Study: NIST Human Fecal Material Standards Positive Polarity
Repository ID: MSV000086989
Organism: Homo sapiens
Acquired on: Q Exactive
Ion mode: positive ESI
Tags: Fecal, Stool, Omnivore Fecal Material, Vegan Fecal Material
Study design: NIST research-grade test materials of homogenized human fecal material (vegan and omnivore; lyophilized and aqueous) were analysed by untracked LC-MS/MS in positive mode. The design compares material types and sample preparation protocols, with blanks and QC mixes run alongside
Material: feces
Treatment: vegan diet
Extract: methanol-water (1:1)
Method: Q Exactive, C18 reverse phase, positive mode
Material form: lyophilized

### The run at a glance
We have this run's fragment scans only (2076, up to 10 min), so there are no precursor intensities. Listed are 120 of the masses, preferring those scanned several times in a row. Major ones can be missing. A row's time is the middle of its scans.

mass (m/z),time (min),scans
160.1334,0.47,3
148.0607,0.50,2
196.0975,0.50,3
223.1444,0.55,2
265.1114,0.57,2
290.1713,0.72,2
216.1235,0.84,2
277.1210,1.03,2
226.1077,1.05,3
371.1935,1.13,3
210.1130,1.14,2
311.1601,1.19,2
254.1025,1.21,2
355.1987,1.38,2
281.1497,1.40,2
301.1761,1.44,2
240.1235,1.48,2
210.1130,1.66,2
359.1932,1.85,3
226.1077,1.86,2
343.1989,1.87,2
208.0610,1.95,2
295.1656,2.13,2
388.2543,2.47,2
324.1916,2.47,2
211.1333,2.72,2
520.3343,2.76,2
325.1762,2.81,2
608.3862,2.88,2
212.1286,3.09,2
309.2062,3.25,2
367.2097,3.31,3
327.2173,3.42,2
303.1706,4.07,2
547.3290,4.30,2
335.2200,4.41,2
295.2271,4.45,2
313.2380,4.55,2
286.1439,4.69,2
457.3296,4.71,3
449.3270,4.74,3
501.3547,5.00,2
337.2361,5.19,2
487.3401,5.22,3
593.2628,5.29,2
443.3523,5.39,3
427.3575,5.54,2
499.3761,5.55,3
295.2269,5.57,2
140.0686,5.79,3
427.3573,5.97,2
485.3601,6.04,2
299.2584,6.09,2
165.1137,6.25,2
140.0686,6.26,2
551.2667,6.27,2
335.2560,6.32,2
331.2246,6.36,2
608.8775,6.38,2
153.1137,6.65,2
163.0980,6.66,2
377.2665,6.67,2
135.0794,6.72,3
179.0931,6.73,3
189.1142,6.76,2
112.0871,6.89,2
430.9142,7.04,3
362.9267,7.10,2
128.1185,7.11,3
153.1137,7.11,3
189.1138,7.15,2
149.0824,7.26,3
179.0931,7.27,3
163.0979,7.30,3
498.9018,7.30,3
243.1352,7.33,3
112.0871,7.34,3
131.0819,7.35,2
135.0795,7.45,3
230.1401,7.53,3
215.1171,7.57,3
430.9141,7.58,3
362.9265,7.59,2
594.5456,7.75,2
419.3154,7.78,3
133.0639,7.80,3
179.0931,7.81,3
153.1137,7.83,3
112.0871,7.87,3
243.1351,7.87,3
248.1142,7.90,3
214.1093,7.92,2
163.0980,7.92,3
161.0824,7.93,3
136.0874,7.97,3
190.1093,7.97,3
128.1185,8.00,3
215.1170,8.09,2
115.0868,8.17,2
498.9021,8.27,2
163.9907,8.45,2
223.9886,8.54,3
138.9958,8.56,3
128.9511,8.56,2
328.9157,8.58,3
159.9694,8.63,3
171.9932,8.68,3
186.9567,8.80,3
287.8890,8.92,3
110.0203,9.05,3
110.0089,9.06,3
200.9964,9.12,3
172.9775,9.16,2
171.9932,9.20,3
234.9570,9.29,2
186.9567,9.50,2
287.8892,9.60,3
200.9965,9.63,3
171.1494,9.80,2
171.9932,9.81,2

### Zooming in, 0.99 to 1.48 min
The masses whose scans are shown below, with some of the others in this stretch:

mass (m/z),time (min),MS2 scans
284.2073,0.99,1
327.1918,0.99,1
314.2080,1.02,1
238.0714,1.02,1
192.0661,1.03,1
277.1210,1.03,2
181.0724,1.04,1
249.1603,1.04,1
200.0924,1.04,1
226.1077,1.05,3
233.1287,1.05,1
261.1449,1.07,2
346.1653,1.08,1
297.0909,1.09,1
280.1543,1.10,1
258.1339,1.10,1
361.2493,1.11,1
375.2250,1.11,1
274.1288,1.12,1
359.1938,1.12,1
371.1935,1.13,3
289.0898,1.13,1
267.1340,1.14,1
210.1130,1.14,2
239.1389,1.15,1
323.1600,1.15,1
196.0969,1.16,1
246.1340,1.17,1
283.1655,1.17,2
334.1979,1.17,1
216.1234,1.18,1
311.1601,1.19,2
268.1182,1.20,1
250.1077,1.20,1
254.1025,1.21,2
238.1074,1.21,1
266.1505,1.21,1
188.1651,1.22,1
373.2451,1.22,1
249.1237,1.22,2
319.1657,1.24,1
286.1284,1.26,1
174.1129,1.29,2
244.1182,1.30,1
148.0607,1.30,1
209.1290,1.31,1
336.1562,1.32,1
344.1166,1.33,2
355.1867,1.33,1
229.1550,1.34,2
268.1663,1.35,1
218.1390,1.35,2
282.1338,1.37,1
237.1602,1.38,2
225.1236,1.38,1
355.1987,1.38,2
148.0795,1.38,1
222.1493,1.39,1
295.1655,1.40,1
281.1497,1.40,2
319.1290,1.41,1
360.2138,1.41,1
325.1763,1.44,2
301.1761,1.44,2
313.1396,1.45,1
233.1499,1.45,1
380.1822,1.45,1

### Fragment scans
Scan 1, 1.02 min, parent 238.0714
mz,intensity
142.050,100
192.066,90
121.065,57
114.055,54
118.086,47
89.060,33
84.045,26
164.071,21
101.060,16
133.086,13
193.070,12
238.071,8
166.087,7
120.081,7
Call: C11H12NO5+; most likely C11H11NO5 as [M+H]+. No structure assigned.
Peaks: 238.071: C11H12NO5+ (precursor); 192.066: C10H10NO3+ (loss of CH2O2); 166.087: C9H12NO2+ (loss of C2O3); 164.071: C9H10NO2+ (loss of C2H2O3); 142.050: C6H8NO3+ (loss of C5H4O2); 121.065: C8H9O+; 120.081: C8H10N+; 114.055: C5H8NO2+; 101.060: C5H9O2+; 84.045: C4H6NO+
Structure candidates for C11H11NO5 [M+H]+, most likely first: 0.48 O=C(CN1C(=O)CCC1C(=O)O)c1ccco1; 0.52 not listed

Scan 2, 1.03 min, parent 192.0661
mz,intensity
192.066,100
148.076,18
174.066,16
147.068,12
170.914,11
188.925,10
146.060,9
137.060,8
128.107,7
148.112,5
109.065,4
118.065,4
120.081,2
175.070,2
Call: Composition C10H10NO3+; not identified further. Possibly formed in the source.
Peaks: 192.066: C10H10NO3+ (precursor); 148.076: C9H10NO+ (loss of CO2); 147.068: C9H9NO+•; 146.060: C9H8NO+ (loss of CH2O2); 137.060: C8H9O2+ (loss of C2HNO); 120.081: C8H10N+ (loss of C2O3); 118.065: C8H8N+ (loss of C2H2O3); 109.065: C7H9O+ (loss of C3HNO2)

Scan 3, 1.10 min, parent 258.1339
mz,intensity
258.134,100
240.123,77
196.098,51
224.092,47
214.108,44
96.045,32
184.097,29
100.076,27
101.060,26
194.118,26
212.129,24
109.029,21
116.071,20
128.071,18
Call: C12H20NO5+; most likely C12H19NO5 as [M+H]+. No structure assigned.
Peaks: 258.134: C12H20NO5+ (precursor); 240.123: C12H18NO4+ (loss of H2O); 224.092: C11H14NO4+; 214.108: C10H16NO4+ (loss of C2H4O); 212.129: C11H18NO3+ (loss of CH2O2); 196.098: C10H14NO3+ (loss of C2H6O2); 194.118: C11H16NO2+ (loss of CH2O2 + H2O); 184.097: C9H14NO3+ (loss of C3H6O2); 128.071: C6H10NO2+; 116.071: C5H10NO2+; 109.029: C6H5O2+; 101.060: C5H9O2+; 100.076: C5H10NO+; 96.045: C5H6NO+

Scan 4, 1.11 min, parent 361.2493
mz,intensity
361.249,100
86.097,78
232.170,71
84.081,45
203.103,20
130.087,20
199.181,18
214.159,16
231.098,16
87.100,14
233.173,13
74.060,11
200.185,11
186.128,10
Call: Small ions: 130.087 C6H12NO2+, 86.097 C5H12N+, 84.081 C5H10N+, 74.060 C3H8NO+. Commonly read as 86.097 (leucine or isoleucine immonium), 84.081 (lysine or pipecolate immonium), though other structures fit. Formula candidates: C21H33N2O3+, score 0.25.

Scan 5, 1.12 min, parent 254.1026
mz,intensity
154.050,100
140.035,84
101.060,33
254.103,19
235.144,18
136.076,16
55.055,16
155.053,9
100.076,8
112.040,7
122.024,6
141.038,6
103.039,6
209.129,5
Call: Composition C12H16NO5+; not identified further.
Peaks: 254.103: C12H16NO5+ (precursor); 154.050: C7H8NO3+; 140.035: C6H6NO3+; 136.076: C8H10NO+; 122.024: C6H4NO2+; 112.040: C5H6NO2+; 103.039: C4H7O3+; 101.060: C5H9O2+; 100.076: C5H10NO+; 55.055: C4H7+

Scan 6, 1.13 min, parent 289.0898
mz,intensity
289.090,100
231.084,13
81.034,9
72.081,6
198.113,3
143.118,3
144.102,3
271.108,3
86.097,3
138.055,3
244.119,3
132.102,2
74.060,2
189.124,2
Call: Small ions: 138.055 C7H8NO2+, 86.097 C5H12N+, 81.034 C5H5O+, 74.060 C3H8NO+, 72.081 C4H10N+. Commonly read as 86.097 (leucine or isoleucine immonium), though other structures fit.

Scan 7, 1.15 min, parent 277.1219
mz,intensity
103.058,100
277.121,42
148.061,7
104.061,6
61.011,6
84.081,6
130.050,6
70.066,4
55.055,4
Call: Formula C11H20N2O4S ([M+H]+), rings plus double bonds: 3. No structure assigned.
Peaks: 277.121: C11H21N2O4S+ (precursor); 148.061: C5H10NO4+; 130.050: C5H8NO3+; 103.058: C5H11S+; 84.081: C5H10N+; 70.066: C4H8N+; 61.011: C2H5S+; 55.055: C4H7+

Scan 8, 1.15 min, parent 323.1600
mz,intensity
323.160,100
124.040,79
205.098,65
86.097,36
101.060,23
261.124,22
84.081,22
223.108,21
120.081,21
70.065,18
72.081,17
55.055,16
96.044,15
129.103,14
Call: Formula C16H22N2O5 ([M+H]+), rings plus double bonds: 7. No structure assigned.
Peaks: 323.160: C16H23N2O5+ (precursor); 261.124: C14H17N2O3+ (loss of C2H6O2); 223.108: C11H15N2O3+; 205.098: C11H13N2O2+; 129.103: C6H13N2O+; 124.040: C6H6NO2+; 120.081: C8H10N+; 101.060: C5H9O2+; 96.044: C5H6NO+; 86.097: C5H12N+; 84.081: C5H10N+; 72.081: C4H10N+; 70.065: C4H8N+; 55.055: C4H7+

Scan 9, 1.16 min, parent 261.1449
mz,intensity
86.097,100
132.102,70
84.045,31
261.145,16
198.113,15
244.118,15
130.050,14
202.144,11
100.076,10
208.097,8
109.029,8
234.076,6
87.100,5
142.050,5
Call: C11H20N2O5, seen as [M+H]+. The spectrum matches gamma-Glutamylleucine, CC(C)CC(NC(=O)CCC(N)C(=O)O)C(=O)O (MSI level 2). A positional isomer or stereoisomer could give the same spectrum. Class: Organic acids and derivatives > Carboxylic acids and derivatives.
Peaks: 261.145: C11H21N2O5+ (precursor); 244.118: C11H18NO5+ (loss of NH3); 198.113: C10H16NO3+ (loss of CH5NO2); 142.050: C6H8NO3+; 132.102: C6H14NO2+; 130.050: C5H8NO3+; 86.097: C5H12N+; 84.045: C4H6NO+

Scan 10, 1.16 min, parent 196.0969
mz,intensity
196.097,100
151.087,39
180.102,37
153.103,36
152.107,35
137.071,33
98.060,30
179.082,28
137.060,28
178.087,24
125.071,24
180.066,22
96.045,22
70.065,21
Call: Composition C10H14NO3+; not identified further.
Peaks: 196.097: C10H14NO3+ (precursor); 180.066: C9H10NO3+ (loss of CH4); 178.087: C10H12NO2+ (loss of H2O); 152.107: C9H14NO+ (loss of CO2); 137.060: C8H9O2+ (loss of C2H5NO); 98.060: C5H8NO+ (loss of C5H6O2); 96.045: C5H6NO+; 70.065: C4H8N+

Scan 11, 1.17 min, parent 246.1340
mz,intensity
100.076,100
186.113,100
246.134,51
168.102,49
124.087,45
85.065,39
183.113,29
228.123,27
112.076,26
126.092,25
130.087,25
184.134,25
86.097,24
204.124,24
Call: C11H20NO5+; most likely C11H19NO5 as [M+H]+. No structure assigned. Class: Carboxylic acids and derivatives.
Peaks: 246.134: C11H20NO5+ (precursor); 228.123: C11H18NO4+ (loss of H2O); 204.124: C9H18NO4+ (loss of C2H2O); 186.113: C9H16NO3+ (loss of C2H4O2); 184.134: C10H18NO2+ (loss of CH2O3); 168.102: C9H14NO2+ (loss of C2H6O3); 130.087: C6H12NO2+; 126.092: C7H12NO+; 112.076: C6H10NO+; 100.076: C5H10NO+; 86.097: C5H12N+; 85.065: C5H9O+

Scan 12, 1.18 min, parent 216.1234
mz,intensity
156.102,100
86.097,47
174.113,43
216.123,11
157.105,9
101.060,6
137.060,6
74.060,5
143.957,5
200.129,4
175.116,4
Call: Composition C10H18NO4+; not identified further.
Peaks: 216.123: C10H18NO4+ (precursor); 174.113: C8H16NO3+ (loss of C2H2O); 156.102: C8H14NO2+ (loss of C2H4O2); 137.060: C8H9O2+; 101.060: C5H9O2+; 86.097: C5H12N+; 74.060: C3H8NO+

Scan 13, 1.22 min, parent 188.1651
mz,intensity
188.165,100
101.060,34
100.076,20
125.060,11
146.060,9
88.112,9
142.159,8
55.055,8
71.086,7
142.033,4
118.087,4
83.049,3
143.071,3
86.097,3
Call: C10H22NO2+; most likely C10H21NO2 as [M+H]+. No structure assigned.
Peaks: 188.165: C10H22NO2+ (precursor); 142.159: C9H20N+ (loss of CH2O2); 118.087: C5H12NO2+ (loss of C5H10); 101.060: C5H9O2+ (loss of C5H13N); 100.076: C5H10NO+ (loss of C5H12O); 88.112: C5H14N+; 86.097: C5H12N+; 83.049: C5H7O+; 71.086: C5H11+; 55.055: C4H7+
Structure candidates for C10H21NO2 [M+H]+, most likely first: 0.05 5-(pentan-2-ylamino)pentanoic acid, CCCC(C)NCCCCC(=O)O; 0.05 3-methyl-2-(pentan-2-ylamino)butanoic acid, CCCC(C)NC(C(=O)O)C(C)C; 0.90 not listed

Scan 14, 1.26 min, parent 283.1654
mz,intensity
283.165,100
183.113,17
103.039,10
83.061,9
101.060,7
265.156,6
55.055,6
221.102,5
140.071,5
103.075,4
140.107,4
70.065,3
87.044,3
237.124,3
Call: Ion formula probably C14H23N2O4+.
Peaks: 283.165: C14H23N2O4+ (precursor); 265.156: C14H21N2O3+ (loss of H2O); 237.124: C12H17N2O3+ (loss of C2H6O); 183.113: C9H15N2O2+; 140.107: C8H14NO+; 140.071: C7H10NO2+; 103.075: C5H11O2+; 103.039: C4H7O3+; 101.060: C5H9O2+; 87.044: C4H7O2+; 83.061: C4H7N2+; 70.065: C4H8N+; 55.055: C4H7+

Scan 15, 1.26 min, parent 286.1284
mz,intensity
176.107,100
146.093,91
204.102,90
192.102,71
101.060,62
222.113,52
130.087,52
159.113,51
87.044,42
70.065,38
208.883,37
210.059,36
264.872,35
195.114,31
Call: C13H20NO6+; most likely C13H19NO6 as [M+H]+. No structure assigned.
Peaks: 222.113: C12H16NO3+ (loss of CH2O2 + H2O); 204.102: C12H14NO2+; 192.102: C11H14NO2+ (loss of C2H6O4); 176.107: C11H14NO+; 130.087: C6H12NO2+; 101.060: C5H9O2+; 87.044: C4H7O2+; 70.065: C4H8N+

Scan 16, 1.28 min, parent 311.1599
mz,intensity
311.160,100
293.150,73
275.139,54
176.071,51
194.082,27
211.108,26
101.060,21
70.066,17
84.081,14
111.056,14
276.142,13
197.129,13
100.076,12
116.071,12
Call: Ion formula probably C15H23N2O5+.
Peaks: 311.160: C15H23N2O5+ (precursor); 293.150: C15H21N2O4+ (loss of H2O); 275.139: C15H19N2O3+ (loss of 2 H2O); 211.108: C10H15N2O3+; 197.129: C10H17N2O2+; 194.082: C10H12NO3+; 176.071: C10H10NO2+; 116.071: C5H10NO2+; 111.056: C5H7N2O+; 101.060: C5H9O2+; 100.076: C5H10NO+; 84.081: C5H10N+; 70.066: C4H8N+

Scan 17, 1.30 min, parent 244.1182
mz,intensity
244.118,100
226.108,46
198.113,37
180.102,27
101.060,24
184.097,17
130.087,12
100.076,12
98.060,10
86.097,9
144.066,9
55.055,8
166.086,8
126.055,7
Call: Composition C11H18NO5+; not identified further.
Peaks: 244.118: C11H18NO5+ (precursor); 226.108: C11H16NO4+ (loss of H2O); 198.113: C10H16NO3+ (loss of CH2O2); 184.097: C9H14NO3+ (loss of C2H4O2); 180.102: C10H14NO2+ (loss of CH2O2 + H2O); 166.086: C9H12NO2+ (loss of C2H6O3); 144.066: C6H10NO3+; 130.087: C6H12NO2+; 126.055: C6H8NO2+; 101.060: C5H9O2+; 100.076: C5H10NO+; 98.060: C5H8NO+; 86.097: C5H12N+; 55.055: C4H7+

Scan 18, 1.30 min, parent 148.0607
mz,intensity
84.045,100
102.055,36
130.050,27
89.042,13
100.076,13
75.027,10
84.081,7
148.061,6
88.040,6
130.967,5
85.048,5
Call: C5H9NO4, [M+H]+: glutamic acid or an isomer (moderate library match). NC(CCC(=O)O)C(=O)O.
Peaks: 148.061: C5H10NO4+ (precursor); 130.050: C5H8NO3+ (loss of H2O); 102.055: C4H8NO2+ (loss of CH2O2); 84.045: C4H6NO+ (loss of CH2O2 + H2O)

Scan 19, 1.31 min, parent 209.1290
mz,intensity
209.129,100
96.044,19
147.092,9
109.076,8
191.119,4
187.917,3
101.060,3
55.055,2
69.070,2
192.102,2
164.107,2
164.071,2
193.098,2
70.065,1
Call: Composition C11H17N2O2+; not identified further.
Peaks: 209.129: C11H17N2O2+ (precursor); 193.098: C10H13N2O2+ (loss of CH4); 192.102: C11H14NO2+ (loss of NH3); 191.119: C11H15N2O+ (loss of H2O); 164.107: C10H14NO+ (loss of CH3NO); 164.071: C9H10NO2+ (loss of C2H7N); 147.092: C9H11N2+ (loss of C2H6O2); 109.076: C6H9N2+; 101.060: C5H9O2+; 96.044: C5H6NO+; 70.065: C4H8N+; 69.070: C5H9+; 55.055: C4H7+

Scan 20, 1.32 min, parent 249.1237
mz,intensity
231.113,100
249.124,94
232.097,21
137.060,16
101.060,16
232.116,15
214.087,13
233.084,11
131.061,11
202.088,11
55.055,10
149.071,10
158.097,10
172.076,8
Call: Composition C13H17N2O3+; not identified further.
Peaks: 249.124: C13H17N2O3+ (precursor); 232.097: C13H14NO3+ (loss of NH3); 231.113: C13H15N2O2+ (loss of H2O); 214.087: C13H12NO2+ (loss of H2O + NH3); 202.088: C12H12NO2+ (loss of CH5NO); 172.076: C11H10NO+ (loss of C2H7NO2); 158.097: C11H12N+ (loss of C2H5NO3); 149.071: C8H9N2O+; 137.060: C8H9O2+; 131.061: C8H7N2+; 101.060: C5H9O2+; 55.055: C4H7+

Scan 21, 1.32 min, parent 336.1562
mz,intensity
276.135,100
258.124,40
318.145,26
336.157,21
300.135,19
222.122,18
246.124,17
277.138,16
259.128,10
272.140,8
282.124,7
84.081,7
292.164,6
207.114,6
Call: C16H22N3O5+; most likely C16H21N3O5 as [M+H]+. No structure assigned.
Peaks: 336.157: C16H22N3O5+ (precursor); 318.145: C16H20N3O4+ (loss of H2O); 300.135: C16H18N3O3+ (loss of 2 H2O); 282.124: C16H16N3O2+ (loss of 3 H2O); 276.135: C14H18N3O3+ (loss of C2H4O2); 272.140: C15H18N3O2+ (loss of CH2O2 + H2O); 258.124: C14H16N3O2+ (loss of C2H6O3); 246.124: C13H16N3O2+ (loss of C3H6O3); 207.114: C11H15N2O2+; 84.081: C5H10N+

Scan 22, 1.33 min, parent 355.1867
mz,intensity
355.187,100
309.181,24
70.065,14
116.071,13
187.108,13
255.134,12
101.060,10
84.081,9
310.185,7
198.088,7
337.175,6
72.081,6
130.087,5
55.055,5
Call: C17H27N2O6+; most likely C17H26N2O6 as [M+H]+. No structure assigned.
Peaks: 355.187: C17H27N2O6+ (precursor); 309.181: C16H25N2O4+ (loss of CH2O2); 255.134: C12H19N2O4+; 198.088: C10H14O4+•; 187.108: C8H15N2O3+; 130.087: C6H12NO2+; 116.071: C5H10NO2+; 101.060: C5H9O2+; 84.081: C5H10N+; 72.081: C4H10N+; 70.065: C4H8N+; 55.055: C4H7+
Structure candidates for C17H26N2O6 [M+H]+, most likely first: 0.44 CC(C)CC1C(=O)N2CCCC2C2(O)OC(C(=O)O)(C(C)C)C(=O)N12; 0.05 CC(CC(C)C(=O)N1CCCC1C(=O)O)C(=O)N1CCCC1C(=O)O; 0.51 not listed

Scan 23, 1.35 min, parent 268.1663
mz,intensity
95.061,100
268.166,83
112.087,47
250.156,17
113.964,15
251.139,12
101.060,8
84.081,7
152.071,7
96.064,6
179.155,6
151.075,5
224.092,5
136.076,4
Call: C13H22N3O3+; most likely C13H21N3O3 as [M+H]+. No structure assigned. Class: Fatty Acyls.
Peaks: 268.166: C13H22N3O3+ (precursor); 251.139: C13H19N2O3+ (loss of NH3); 250.156: C13H20N3O2+ (loss of H2O); 179.155: C11H19N2+ (loss of C2H3NO3); 152.071: C8H10NO2+; 151.075: C9H11O2+; 136.076: C8H10NO+; 112.087: C5H10N3+; 101.060: C5H9O2+; 95.061: C5H7N2+; 84.081: C5H10N+
Structure candidates for C13H21N3O3 [M+H]+, most likely first: 0.18 O=C(O)CCCCCCC(=O)NCCc1cnc[nH]1 (in silico); 0.82 not listed

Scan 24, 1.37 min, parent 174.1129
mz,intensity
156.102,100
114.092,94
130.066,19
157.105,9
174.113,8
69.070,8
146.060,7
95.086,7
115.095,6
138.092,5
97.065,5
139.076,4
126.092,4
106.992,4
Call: C8H16NO3+; most likely C8H15NO3 as [M+H]+. No structure assigned.
Peaks: 174.113: C8H16NO3+ (precursor); 156.102: C8H14NO2+ (loss of H2O); 139.076: C8H11O2+ (loss of H2O + NH3); 138.092: C8H12NO+ (loss of 2 H2O); 126.092: C7H12NO+ (loss of CH4O2); 114.092: C6H12NO+ (loss of C2H4O2); 97.065: C6H9O+ (loss of C2H7NO2); 95.086: C7H11+ (loss of CH5NO3); 69.070: C5H9+

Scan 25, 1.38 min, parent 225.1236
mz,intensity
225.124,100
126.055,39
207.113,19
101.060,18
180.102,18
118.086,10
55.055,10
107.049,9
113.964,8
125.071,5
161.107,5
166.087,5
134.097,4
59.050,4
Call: Composition C11H17N2O3+; not identified further.
Peaks: 225.124: C11H17N2O3+ (precursor); 207.113: C11H15N2O2+ (loss of H2O); 180.102: C10H14NO2+ (loss of CH3NO); 166.087: C9H12NO2+ (loss of C2H5NO); 161.107: C10H13N2+ (loss of CH2O2 + H2O); 134.097: C9H12N+ (loss of C2H5NO3); 126.055: C6H8NO2+ (loss of C5H9NO); 125.071: C6H9N2O+; 118.086: C5H12NO2+; 107.049: C7H7O+; 101.060: C5H9O2+; 59.050: C3H7O+; 55.055: C4H7+

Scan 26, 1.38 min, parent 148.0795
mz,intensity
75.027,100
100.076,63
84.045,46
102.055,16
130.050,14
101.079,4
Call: C6H14NOS+; most likely C6H13NOS as [M+H]+. No structure assigned. Class: Carboximidic acids and derivatives.
Peaks: 100.076: C5H10NO+ (loss of CH4S); 84.045: C4H6NO+; 75.027: C3H7S+ (loss of C3H7NO)
Structure candidates for C6H13NOS [M+H]+, most likely first: 0.22 N-(2-methylsulfanylethyl)propanamide, CCC(=O)NCCSC (in silico); 0.78 not listed

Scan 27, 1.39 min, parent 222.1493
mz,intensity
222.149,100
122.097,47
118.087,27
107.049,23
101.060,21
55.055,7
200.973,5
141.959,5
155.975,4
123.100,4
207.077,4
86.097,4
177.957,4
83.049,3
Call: Composition C13H20NO2+; not identified further.
Peaks: 222.149: C13H20NO2+ (precursor); 122.097: C8H12N+; 118.087: C5H12NO2+; 107.049: C7H7O+; 101.060: C5H9O2+; 86.097: C5H12N+; 83.049: C5H7O+; 55.055: C4H7+

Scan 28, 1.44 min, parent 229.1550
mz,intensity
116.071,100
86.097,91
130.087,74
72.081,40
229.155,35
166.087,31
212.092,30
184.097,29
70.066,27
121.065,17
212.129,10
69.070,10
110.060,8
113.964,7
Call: Composition C11H21N2O3+; not identified further. Class: Carboxylic acids and derivatives.
Peaks: 229.155: C11H21N2O3+ (precursor); 212.129: C11H18NO3+ (loss of NH3); 184.097: C9H14NO3+ (loss of C2H7N); 166.087: C9H12NO2+; 130.087: C6H12NO2+ (loss of C5H9NO); 121.065: C8H9O+; 116.071: C5H10NO2+; 110.060: C6H8NO+; 86.097: C5H12N+; 72.081: C4H10N+; 70.066: C4H8N+; 69.070: C5H9+

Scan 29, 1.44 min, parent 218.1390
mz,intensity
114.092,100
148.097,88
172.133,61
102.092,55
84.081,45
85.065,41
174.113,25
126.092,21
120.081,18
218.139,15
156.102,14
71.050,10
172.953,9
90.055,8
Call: Composition C10H20NO4+; not identified further. Class: Carboxylic acids and derivatives.
Peaks: 218.139: C10H20NO4+ (precursor); 174.113: C8H16NO3+ (loss of C2H4O); 172.133: C9H18NO2+ (loss of CH2O2); 156.102: C8H14NO2+ (loss of C2H6O2); 148.097: C6H14NO3+ (loss of C4H6O); 126.092: C7H12NO+ (loss of C3H8O3); 120.081: C8H10N+; 114.092: C6H12NO+; 102.092: C5H12NO+; 90.055: C3H8NO2+; 85.065: C5H9O+; 84.081: C5H10N+; 71.050: C4H7O+

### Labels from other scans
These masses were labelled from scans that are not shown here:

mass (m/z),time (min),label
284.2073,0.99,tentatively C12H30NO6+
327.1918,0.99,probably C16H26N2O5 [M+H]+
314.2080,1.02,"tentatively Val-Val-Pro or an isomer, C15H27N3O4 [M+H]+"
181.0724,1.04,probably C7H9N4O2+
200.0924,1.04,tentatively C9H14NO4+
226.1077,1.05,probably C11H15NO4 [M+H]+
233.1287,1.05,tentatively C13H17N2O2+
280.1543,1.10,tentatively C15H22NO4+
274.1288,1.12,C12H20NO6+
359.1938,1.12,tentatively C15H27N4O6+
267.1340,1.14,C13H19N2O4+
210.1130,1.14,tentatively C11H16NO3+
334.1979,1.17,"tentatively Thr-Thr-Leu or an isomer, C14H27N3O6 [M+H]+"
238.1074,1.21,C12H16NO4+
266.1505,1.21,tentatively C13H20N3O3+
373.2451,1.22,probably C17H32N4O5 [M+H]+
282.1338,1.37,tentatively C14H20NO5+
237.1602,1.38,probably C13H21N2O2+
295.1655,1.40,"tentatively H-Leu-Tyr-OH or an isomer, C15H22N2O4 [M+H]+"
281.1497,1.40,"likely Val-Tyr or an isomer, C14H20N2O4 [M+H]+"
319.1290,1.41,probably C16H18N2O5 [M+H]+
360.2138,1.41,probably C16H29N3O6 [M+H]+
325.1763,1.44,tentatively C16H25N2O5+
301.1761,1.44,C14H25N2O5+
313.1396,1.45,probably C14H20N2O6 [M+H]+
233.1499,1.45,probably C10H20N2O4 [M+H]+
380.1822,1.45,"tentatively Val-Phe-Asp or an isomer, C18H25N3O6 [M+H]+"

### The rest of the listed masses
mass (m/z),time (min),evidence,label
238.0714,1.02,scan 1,probably C11H11NO5 [M+H]+
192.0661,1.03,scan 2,C10H10NO3+
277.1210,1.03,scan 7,probably C11H20N2O4S [M+H]+
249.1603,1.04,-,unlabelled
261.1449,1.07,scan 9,"putatively gamma-Glutamylleucine or an isomer, C11H20N2O5 [M+H]+"
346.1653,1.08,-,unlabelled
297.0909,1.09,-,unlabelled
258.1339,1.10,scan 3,probably C12H19NO5 [M+H]+
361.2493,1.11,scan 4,unlabelled
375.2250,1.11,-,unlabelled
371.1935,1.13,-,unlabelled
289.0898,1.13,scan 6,unlabelled
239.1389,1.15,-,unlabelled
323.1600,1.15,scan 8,probably C16H22N2O5 [M+H]+
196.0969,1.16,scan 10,C10H14NO3+
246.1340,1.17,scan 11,probably C11H19NO5 [M+H]+
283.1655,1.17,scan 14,tentatively C14H23N2O4+
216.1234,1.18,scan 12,C10H18NO4+
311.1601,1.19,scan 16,tentatively C15H23N2O5+
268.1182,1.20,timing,probably [M+H-H2O]+ of the molecule that gives 286.1284 (C13H19NO6)
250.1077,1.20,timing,probably [M+H-2H2O]+ of the molecule that gives 286.1284 (C13H19NO6)
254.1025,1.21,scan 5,C12H16NO5+
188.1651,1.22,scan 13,probably C10H21NO2 [M+H]+
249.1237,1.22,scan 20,C13H17N2O3+
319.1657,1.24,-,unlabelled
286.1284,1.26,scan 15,probably C13H19NO6 [M+H]+
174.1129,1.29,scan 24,probably C8H15NO3 [M+H]+
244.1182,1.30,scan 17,C11H18NO5+
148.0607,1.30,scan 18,"tentatively glutamic acid or an isomer, C5H9NO4 [M+H]+"
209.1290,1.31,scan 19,C11H17N2O2+
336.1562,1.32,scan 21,probably C16H21N3O5 [M+H]+
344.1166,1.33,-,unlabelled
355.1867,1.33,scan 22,probably C17H26N2O6 [M+H]+
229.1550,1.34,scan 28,C11H21N2O3+
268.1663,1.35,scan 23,probably C13H21N3O3 [M+H]+
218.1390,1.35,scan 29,C10H20NO4+
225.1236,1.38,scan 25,C11H17N2O3+
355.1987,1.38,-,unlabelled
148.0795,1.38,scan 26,probably C6H13NOS [M+H]+
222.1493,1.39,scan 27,C13H20NO2+

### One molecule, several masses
- At 1.26 min, 3 masses probably come from one molecule, C13H19NO6: 286.1284 [M+H]+, 268.1182 [M+H-H2O]+ and 250.1077 [M+H-2H2O]+.